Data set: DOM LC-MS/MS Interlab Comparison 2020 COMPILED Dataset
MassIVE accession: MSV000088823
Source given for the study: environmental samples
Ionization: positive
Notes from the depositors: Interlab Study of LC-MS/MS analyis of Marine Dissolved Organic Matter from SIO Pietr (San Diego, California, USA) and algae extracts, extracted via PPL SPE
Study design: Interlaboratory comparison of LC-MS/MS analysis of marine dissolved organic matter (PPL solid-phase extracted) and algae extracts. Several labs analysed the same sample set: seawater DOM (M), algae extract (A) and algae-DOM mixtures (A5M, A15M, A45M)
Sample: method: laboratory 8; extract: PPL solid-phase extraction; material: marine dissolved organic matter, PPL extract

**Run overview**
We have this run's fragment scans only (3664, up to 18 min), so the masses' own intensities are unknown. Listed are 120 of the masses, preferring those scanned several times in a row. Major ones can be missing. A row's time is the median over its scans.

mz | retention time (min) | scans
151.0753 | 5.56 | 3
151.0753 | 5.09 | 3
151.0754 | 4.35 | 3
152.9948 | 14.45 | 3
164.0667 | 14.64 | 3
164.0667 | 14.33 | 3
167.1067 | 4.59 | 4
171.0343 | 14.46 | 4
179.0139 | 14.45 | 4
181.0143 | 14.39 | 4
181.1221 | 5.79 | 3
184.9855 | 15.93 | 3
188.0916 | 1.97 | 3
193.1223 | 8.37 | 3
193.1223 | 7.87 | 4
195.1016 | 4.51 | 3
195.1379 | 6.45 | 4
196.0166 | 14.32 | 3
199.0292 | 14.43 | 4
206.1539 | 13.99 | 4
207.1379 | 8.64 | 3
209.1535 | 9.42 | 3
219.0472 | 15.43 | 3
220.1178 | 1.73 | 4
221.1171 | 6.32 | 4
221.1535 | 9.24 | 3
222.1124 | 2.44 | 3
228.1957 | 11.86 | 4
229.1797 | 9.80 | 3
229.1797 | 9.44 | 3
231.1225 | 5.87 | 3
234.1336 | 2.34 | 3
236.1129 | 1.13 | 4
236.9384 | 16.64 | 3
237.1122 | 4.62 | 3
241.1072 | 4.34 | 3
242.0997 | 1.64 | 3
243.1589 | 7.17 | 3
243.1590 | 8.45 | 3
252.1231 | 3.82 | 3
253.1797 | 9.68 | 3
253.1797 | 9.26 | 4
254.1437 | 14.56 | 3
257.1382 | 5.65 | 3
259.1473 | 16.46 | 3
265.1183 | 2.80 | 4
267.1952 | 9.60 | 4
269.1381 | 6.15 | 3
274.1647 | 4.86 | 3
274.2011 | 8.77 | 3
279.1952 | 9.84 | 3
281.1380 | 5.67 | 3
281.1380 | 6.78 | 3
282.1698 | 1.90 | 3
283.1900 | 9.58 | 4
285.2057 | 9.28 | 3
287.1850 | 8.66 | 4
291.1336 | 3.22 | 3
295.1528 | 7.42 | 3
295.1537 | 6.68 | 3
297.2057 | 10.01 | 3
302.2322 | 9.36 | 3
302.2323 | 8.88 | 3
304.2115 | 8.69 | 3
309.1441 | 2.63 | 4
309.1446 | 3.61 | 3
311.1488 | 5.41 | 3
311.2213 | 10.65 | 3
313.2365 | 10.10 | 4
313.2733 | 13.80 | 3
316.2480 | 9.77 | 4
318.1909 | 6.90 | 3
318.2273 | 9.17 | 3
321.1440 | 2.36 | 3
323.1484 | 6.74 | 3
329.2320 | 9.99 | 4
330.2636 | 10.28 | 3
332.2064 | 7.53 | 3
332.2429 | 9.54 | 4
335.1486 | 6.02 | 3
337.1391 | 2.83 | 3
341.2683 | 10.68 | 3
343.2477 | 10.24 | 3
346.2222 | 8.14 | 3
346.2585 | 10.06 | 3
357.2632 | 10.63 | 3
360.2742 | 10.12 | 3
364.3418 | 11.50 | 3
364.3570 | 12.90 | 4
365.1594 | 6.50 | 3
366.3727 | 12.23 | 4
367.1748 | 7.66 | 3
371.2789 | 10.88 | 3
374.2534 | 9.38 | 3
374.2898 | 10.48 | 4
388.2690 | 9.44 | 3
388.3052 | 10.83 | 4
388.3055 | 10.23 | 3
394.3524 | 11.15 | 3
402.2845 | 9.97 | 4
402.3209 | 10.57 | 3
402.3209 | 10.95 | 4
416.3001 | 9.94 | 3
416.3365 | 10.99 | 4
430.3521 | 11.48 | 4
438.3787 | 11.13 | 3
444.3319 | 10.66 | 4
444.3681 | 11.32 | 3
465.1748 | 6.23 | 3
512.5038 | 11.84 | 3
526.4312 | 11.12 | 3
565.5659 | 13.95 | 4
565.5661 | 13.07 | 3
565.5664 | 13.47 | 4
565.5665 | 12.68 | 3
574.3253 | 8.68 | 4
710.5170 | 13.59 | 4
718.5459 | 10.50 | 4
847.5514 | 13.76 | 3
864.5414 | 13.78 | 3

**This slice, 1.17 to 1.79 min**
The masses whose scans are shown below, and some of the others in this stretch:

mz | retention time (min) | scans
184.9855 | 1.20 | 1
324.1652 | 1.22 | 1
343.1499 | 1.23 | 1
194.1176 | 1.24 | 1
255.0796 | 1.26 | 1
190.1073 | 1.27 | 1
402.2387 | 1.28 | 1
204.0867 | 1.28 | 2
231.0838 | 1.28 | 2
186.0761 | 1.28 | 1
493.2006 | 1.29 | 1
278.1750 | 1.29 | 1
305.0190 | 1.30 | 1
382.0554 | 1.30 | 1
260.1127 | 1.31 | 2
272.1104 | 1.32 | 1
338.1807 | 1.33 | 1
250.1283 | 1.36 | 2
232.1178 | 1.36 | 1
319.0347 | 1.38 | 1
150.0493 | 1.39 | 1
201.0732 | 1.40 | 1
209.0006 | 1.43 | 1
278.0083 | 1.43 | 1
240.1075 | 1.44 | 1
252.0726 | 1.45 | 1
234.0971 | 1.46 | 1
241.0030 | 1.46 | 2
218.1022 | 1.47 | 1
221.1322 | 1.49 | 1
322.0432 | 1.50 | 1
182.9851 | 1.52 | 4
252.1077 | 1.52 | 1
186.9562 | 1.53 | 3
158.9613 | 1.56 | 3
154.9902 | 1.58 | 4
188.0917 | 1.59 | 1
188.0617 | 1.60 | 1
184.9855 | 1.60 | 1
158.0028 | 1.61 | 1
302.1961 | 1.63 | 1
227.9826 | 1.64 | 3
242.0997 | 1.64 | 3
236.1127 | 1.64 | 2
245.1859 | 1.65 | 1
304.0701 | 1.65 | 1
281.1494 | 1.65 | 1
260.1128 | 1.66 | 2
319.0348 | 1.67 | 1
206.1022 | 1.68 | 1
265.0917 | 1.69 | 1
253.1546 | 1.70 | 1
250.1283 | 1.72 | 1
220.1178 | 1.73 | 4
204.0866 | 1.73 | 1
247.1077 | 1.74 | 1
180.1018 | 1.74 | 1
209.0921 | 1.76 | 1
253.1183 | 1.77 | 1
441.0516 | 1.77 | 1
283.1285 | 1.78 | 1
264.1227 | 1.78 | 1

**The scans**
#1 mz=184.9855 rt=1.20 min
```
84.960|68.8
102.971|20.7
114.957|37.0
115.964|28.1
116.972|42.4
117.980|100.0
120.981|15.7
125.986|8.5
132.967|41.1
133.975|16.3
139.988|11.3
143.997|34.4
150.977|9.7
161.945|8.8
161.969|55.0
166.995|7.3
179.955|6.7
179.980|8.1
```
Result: Reads as inorganic or metal-containing ion.

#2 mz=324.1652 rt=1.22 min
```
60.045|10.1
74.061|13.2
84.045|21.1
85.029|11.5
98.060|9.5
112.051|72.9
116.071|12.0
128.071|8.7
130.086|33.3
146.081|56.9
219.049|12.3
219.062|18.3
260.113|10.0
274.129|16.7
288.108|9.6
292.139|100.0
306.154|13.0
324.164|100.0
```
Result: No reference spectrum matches. Formula: undetermined. Mass differences fit CH4O to 292.139. Low-mass fragments fit 146.081 C6H12NO3+, 130.086 C6H12NO2+, 128.071 C6H10NO2+, 116.071 C5H10NO2+, 112.051 C4H6N3O+, 98.060 C5H8NO+, 85.029 C4H5O2+, 84.045 C4H6NO+, 74.061 C3H8NO+. Commonly read as 84.045 (glutamate or glutamine fragment), though other structures fit.

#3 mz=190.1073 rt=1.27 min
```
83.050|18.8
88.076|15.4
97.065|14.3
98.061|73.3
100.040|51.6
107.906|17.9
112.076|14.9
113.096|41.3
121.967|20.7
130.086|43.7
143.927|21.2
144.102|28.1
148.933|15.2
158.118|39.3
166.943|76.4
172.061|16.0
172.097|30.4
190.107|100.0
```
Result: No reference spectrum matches. Formula: undetermined. Mass differences fit H2O to 172.097, CH2O2 to 144.102, C2H4O2 to 130.086. Low-mass fragments fit 172.097 C8H14NO3+, 158.118 C8H16NO2+, 144.102 C7H14NO2+, 130.086 C6H12NO2+, 113.096 C7H13O+, 112.076 C6H10NO+, 100.040 C4H6NO2+, 98.061 C5H8NO+, 97.065 C6H9O+, 88.076 C4H10NO+, 83.050 C5H7O+.

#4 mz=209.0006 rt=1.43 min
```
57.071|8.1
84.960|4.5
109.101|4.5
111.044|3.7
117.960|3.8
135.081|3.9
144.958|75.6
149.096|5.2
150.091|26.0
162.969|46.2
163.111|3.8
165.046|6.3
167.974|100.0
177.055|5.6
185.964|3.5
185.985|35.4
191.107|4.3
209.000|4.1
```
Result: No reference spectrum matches. Formula: undetermined.

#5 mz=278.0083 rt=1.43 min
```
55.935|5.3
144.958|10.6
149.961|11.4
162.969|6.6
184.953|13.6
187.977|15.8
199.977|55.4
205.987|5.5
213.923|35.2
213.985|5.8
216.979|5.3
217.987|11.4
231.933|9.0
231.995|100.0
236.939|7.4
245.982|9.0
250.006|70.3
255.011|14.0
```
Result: Reads as inorganic or metal-containing ion.

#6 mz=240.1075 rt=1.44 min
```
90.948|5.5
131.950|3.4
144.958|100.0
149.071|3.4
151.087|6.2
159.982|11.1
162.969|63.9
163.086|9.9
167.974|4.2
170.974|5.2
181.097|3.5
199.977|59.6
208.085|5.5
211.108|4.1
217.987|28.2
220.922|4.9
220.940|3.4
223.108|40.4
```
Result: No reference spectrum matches. Formula: undetermined.

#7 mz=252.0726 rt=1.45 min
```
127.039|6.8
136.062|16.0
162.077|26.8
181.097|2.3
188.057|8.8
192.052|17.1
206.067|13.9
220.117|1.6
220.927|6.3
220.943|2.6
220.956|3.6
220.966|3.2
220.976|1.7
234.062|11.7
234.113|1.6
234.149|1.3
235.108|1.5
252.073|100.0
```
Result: Tentatively 2-(9H-purin-6-ylamino)butanedioic acid, O=C(O)CC(Nc1ncnc2[nH]cnc12)C(=O)O (C9H9N5O4, [M+H]+). Class: Carboxylic acids and derivatives.
Candidates for C9H9N5O4 [M+H]+, with the chance of each: 0.61 2-(9H-purin-6-ylamino)butanedioic acid, O=C(O)CC(Nc1ncnc2[nH]cnc12)C(=O)O; 0.39 other
Assigned peaks: 127.039 C6H7O3+ (C3H3N5O lost); 136.062 C5H6N5+ (C4H4O4 lost); 162.077 C7H8N5+ (C2H2O4 lost); 188.057 C8H6N5O+ (CH2O2 + H2O lost); 192.052 C7H6N5O2+ (C2H4O2 lost); 206.067 C8H8N5O2+ (CH2O2 lost); 234.062 C9H8N5O3+ (H2O lost); 252.073 C9H10N5O4+ precursor

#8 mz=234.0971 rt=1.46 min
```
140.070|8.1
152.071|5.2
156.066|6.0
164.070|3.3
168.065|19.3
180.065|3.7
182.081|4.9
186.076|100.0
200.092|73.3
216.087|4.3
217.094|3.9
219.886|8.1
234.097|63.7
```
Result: C9H16NO6+; most likely C9H15NO6 as [M+H]+. No structure assigned.
Assigned peaks: 140.070 C7H10NO2+ (C2H6O4 lost); 152.071 C8H10NO2+; 156.066 C7H10NO3+ (C2H6O3 lost); 168.065 C8H10NO3+; 186.076 C8H12NO4+ (CH4O2 lost); 216.087 C9H14NO5+ (H2O lost); 234.097 C9H16NO6+ precursor

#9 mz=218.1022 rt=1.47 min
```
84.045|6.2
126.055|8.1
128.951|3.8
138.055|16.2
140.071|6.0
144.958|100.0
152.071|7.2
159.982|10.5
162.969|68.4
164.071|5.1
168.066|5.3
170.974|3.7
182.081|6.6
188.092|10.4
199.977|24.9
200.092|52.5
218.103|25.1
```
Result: Composition C9H16NO5+; not identified further. A better scan would help confirm this. Some main peaks are unassigned, so the spectrum may be mixed.

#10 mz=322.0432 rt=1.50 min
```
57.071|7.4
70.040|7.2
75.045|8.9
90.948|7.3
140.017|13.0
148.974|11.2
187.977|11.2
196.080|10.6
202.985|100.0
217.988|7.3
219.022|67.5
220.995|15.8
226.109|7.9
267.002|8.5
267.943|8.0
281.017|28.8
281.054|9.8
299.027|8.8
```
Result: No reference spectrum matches. Formula: undetermined. Low-mass fragments fit 75.045 C3H7O2+, 70.040 C2H4N3+.

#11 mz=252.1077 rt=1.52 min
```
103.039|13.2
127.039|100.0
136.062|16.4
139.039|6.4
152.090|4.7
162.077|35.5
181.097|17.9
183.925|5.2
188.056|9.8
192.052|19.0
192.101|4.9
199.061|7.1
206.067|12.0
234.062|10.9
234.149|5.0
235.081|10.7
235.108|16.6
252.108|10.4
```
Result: Ion formula probably C9H18NO7+.
Assigned peaks: 103.039 C4H7O3+ (C5H11NO4 lost); 127.039 C6H7O3+; 139.039 C7H7O3+; 162.077 C6H12NO4+ (C3H6O3 lost); 188.056 C7H10NO5+; 192.052 C6H10NO6+ (C3H8O lost); 199.061 C9H11O5+ (2 H2O + NH3 lost); 206.067 C7H12NO6+ (C2H6O lost); 235.081 C9H15O7+ (NH3 lost); 252.108 C9H18NO7+ precursor

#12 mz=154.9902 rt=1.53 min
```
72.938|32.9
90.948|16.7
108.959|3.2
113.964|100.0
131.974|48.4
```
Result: Reads as inorganic or metal-containing ion.

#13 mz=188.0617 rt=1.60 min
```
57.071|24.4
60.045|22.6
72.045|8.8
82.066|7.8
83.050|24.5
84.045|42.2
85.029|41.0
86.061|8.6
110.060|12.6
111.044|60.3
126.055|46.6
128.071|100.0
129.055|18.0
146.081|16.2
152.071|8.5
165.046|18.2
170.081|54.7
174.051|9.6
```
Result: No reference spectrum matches. Formula: undetermined. Low-mass fragments fit 128.071 C6H10NO2+, 126.055 C6H8NO2+, 111.044 C6H7O2+, 110.060 C6H8NO+.

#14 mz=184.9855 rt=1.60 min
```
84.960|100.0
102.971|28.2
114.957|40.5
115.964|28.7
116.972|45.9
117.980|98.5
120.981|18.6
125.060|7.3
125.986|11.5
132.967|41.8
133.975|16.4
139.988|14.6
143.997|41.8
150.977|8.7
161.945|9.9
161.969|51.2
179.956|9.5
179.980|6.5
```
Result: Reads as inorganic or metal-containing ion.

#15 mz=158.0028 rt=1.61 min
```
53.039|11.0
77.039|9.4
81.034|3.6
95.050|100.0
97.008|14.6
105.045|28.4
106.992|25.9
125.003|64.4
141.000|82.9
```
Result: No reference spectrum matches. Formula: undetermined. Low-mass fragments fit 77.039 C6H5+.

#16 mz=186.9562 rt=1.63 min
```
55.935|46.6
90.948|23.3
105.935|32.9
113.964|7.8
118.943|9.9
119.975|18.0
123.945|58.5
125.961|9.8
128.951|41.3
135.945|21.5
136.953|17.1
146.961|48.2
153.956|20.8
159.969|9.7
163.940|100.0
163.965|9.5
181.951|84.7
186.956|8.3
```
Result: Reads as inorganic or metal-containing ion.

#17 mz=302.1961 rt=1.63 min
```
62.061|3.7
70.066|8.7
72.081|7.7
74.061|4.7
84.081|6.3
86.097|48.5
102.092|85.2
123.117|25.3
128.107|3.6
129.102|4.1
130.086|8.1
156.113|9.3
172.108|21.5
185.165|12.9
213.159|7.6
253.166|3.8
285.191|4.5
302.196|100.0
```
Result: Ion formula probably C15H28NO5+.
Candidates for C15H27NO5 [M+H]+, with the chance of each: 0.17 CC1(C)CC(OC(=O)CCC(=O)O)CC(C)(C)N1CCO; 0.05 CCON1C(C)(C)CC(OC(=O)CCC(=O)O)CC1(C)C; 0.78 other
Assigned peaks: 62.061 C2H8NO+; 70.066 C4H8N+; 72.081 C4H10N+; 74.061 C3H8NO+; 84.081 C5H10N+; 86.097 C5H12N+; 102.092 C5H12NO+; 123.117 C9H15+ (C6H13NO5 lost); 128.107 C7H14NO+ (C8H14O4 lost); 130.086 C6H12NO2+ (C9H16O3 lost); 302.196 C15H28NO5+ precursor

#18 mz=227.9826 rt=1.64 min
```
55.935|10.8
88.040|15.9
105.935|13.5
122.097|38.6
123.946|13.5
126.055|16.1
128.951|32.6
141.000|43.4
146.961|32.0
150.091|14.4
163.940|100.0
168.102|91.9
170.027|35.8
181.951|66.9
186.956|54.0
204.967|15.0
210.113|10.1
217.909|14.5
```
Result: Reads as inorganic or metal-containing ion.

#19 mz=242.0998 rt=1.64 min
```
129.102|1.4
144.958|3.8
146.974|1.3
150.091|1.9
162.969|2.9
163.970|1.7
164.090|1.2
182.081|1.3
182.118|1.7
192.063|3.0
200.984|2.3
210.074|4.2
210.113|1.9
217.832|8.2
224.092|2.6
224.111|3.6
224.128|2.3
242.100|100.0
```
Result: C9H17NNaO5+; most likely C9H17NO5 as [M+Na]+. No structure assigned.

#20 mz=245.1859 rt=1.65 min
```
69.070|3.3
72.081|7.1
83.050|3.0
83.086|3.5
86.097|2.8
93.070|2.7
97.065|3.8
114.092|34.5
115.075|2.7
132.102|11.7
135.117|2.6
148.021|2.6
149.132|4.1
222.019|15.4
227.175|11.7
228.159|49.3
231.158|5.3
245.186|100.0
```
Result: Tentatively N-(6-aminohexanoyl)-6-aminohexanoic acid, NCCCCCC(=O)NCCCCCC(=O)O or a related isomer (C12H24N2O3, [M+H]+).
Candidates for C12H24N2O3 [M+H]+, with the chance of each: 0.29 N-(6-aminohexanoyl)-6-aminohexanoic acid, NCCCCCC(=O)NCCCCCC(=O)O; 0.71 other
Assigned peaks: 69.070 C5H9+ (C7H16N2O3 lost); 72.081 C4H10N+ (C8H15NO3 lost); 83.050 C5H7O+ (C7H18N2O2 lost); 83.086 C6H11+ (C6H14N2O3 lost); 86.097 C5H12N+ (C7H13NO3 lost); 93.070 C7H9+; 97.065 C6H9O+ (C6H16N2O2 lost); 114.092 C6H12NO+ (C6H13NO2 lost); 115.075 C6H11O2+ (C6H14N2O lost); 132.102 C6H14NO2+ (C6H11NO lost); 135.117 C10H15+; 149.132 C11H17+; 227.175 C12H23N2O2+ (H2O lost); 228.159 C12H22NO3+ (NH3 lost); 245.186 C12H25N2O3+ precursor

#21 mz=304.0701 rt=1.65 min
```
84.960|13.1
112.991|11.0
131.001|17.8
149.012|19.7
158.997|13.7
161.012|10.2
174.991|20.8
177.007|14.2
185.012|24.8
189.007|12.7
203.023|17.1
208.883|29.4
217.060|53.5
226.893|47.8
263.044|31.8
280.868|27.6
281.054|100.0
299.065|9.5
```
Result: Reads as metal adduct ion.

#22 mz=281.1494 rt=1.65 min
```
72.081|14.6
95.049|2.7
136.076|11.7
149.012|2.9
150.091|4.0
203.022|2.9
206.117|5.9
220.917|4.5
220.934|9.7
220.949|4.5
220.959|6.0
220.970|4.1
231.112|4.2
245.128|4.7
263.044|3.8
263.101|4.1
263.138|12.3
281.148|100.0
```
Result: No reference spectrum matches. Formula: undetermined. Mass differences fit 2 H2O to 245.128. Low-mass fragments fit 136.076 C8H10NO+, 95.049 C6H7O+, 72.081 C4H10N+. Commonly read as 136.076 (tyrosine immonium), though other structures fit.

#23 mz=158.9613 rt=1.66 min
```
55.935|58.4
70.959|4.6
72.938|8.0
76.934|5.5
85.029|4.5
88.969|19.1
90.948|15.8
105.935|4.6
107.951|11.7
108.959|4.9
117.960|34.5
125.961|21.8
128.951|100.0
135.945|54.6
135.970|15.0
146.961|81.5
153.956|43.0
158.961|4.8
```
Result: Reads as salt cluster ion.

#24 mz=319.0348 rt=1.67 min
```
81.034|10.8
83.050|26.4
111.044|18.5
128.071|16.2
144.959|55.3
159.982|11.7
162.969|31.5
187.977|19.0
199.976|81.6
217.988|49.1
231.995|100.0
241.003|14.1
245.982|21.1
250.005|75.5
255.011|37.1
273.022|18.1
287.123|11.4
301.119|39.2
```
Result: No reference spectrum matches. Formula: undetermined. Low-mass fragments fit 128.071 C6H10NO2+, 111.044 C6H7O2+, 83.050 C5H7O+, 81.034 C5H5O+.

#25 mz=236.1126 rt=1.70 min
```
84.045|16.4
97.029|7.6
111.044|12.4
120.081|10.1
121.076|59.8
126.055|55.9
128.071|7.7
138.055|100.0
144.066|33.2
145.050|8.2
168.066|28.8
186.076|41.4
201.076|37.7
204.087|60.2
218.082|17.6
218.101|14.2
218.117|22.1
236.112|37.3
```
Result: C9H18NO6+; most likely C9H17NO6 as [M+H]+. No structure assigned.
Assigned peaks: 84.045 C4H6NO+ (C5H12O5 lost); 97.029 C5H5O2+; 111.044 C6H7O2+; 120.081 C8H10N+; 126.055 C6H8NO2+; 128.071 C6H10NO2+ (C3H8O4 lost); 138.055 C7H8NO2+; 144.066 C6H10NO3+ (C3H8O3 lost); 145.050 C6H9O4+ (C3H9NO2 lost); 168.066 C8H10NO3+; 186.076 C8H12NO4+; 201.076 C9H13O5+ (H2O + NH3 lost); 204.087 C8H14NO5+ (CH4O lost); 236.112 C9H18NO6+ precursor

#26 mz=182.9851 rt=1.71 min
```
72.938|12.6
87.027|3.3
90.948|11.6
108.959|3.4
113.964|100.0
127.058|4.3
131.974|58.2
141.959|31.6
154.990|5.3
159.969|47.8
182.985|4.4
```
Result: Reads as inorganic or metal-containing ion.

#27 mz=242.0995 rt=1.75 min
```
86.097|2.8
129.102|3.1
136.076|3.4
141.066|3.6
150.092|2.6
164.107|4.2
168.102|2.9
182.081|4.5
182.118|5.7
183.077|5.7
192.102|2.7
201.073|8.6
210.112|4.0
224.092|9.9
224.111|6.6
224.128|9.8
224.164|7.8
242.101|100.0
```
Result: Ion formula probably C9H17NNaO5+. A better scan would help confirm this.

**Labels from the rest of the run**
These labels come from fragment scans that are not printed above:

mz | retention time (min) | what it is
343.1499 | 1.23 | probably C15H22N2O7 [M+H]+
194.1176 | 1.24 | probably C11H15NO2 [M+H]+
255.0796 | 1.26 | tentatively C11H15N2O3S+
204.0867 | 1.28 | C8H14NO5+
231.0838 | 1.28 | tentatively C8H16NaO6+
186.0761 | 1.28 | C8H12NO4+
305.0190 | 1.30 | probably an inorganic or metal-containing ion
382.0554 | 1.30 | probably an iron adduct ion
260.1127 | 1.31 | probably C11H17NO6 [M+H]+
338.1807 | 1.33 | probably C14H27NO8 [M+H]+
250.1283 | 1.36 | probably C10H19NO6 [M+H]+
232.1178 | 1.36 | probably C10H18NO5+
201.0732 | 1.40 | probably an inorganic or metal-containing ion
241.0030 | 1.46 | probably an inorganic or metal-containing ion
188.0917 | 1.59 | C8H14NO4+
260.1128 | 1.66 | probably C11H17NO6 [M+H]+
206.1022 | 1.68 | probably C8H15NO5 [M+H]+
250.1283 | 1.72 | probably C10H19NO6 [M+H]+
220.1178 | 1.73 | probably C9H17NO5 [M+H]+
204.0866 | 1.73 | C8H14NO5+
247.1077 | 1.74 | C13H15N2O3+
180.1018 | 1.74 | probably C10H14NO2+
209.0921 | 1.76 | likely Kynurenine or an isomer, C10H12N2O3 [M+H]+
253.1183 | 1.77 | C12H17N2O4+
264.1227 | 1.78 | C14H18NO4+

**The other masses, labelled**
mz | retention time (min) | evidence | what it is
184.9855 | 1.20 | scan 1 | probably an inorganic or metal-containing ion
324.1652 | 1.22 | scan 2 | unknown
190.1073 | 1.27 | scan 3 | unknown
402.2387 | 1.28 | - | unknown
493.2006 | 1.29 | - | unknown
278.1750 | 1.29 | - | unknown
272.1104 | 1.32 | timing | probably [M+Na]+ of the molecule that gives 250.1283 (C10H19NO6)
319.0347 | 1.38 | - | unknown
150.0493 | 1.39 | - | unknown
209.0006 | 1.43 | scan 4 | unknown
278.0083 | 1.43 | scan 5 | probably an inorganic or metal-containing ion
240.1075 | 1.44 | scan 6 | unknown
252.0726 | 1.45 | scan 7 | tentatively 2-(9H-purin-6-ylamino)butanedioic acid, C9H9N5O4 [M+H]+
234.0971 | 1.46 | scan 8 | probably C9H15NO6 [M+H]+
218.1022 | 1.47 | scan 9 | probably C9H16NO5+ (the spectrum may be mixed)
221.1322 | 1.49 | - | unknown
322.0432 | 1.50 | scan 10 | unknown
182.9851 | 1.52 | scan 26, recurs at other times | probably an inorganic or metal-containing ion (perhaps background, or a peak's tail)
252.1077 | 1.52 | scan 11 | tentatively C9H18NO7+
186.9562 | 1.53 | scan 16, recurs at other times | probably an inorganic or metal-containing ion (perhaps background, or a peak's tail)
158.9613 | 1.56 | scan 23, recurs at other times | probably a salt cluster ion (perhaps background, or a peak's tail)
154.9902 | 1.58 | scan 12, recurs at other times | probably an inorganic or metal-containing ion (perhaps background, or a peak's tail)
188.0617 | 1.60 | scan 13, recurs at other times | unknown (perhaps background, or a peak's tail)
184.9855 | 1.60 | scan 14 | probably an inorganic or metal-containing ion
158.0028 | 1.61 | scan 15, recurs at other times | unknown (perhaps background, or a peak's tail)
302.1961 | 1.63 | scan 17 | tentatively C15H28NO5+
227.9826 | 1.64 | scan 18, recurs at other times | probably an inorganic or metal-containing ion (perhaps background, or a peak's tail)
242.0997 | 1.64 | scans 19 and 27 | probably C9H17NO5 [M+Na]+
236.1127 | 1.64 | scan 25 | probably C9H17NO6 [M+H]+
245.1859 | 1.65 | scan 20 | tentatively N-(6-aminohexanoyl)-6-aminohexanoic acid or an isomer, C12H24N2O3 [M+H]+, usually a lab contaminant
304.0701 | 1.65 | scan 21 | probably a metal adduct ion
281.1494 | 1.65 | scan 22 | unknown
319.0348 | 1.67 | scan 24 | unknown
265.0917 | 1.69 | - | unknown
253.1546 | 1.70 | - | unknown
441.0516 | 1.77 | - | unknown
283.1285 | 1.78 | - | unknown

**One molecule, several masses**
- At 1.36 min, 2 masses probably come from one molecule, C10H19NO6: 250.1283 [M+H]+ and 272.1104 [M+Na]+.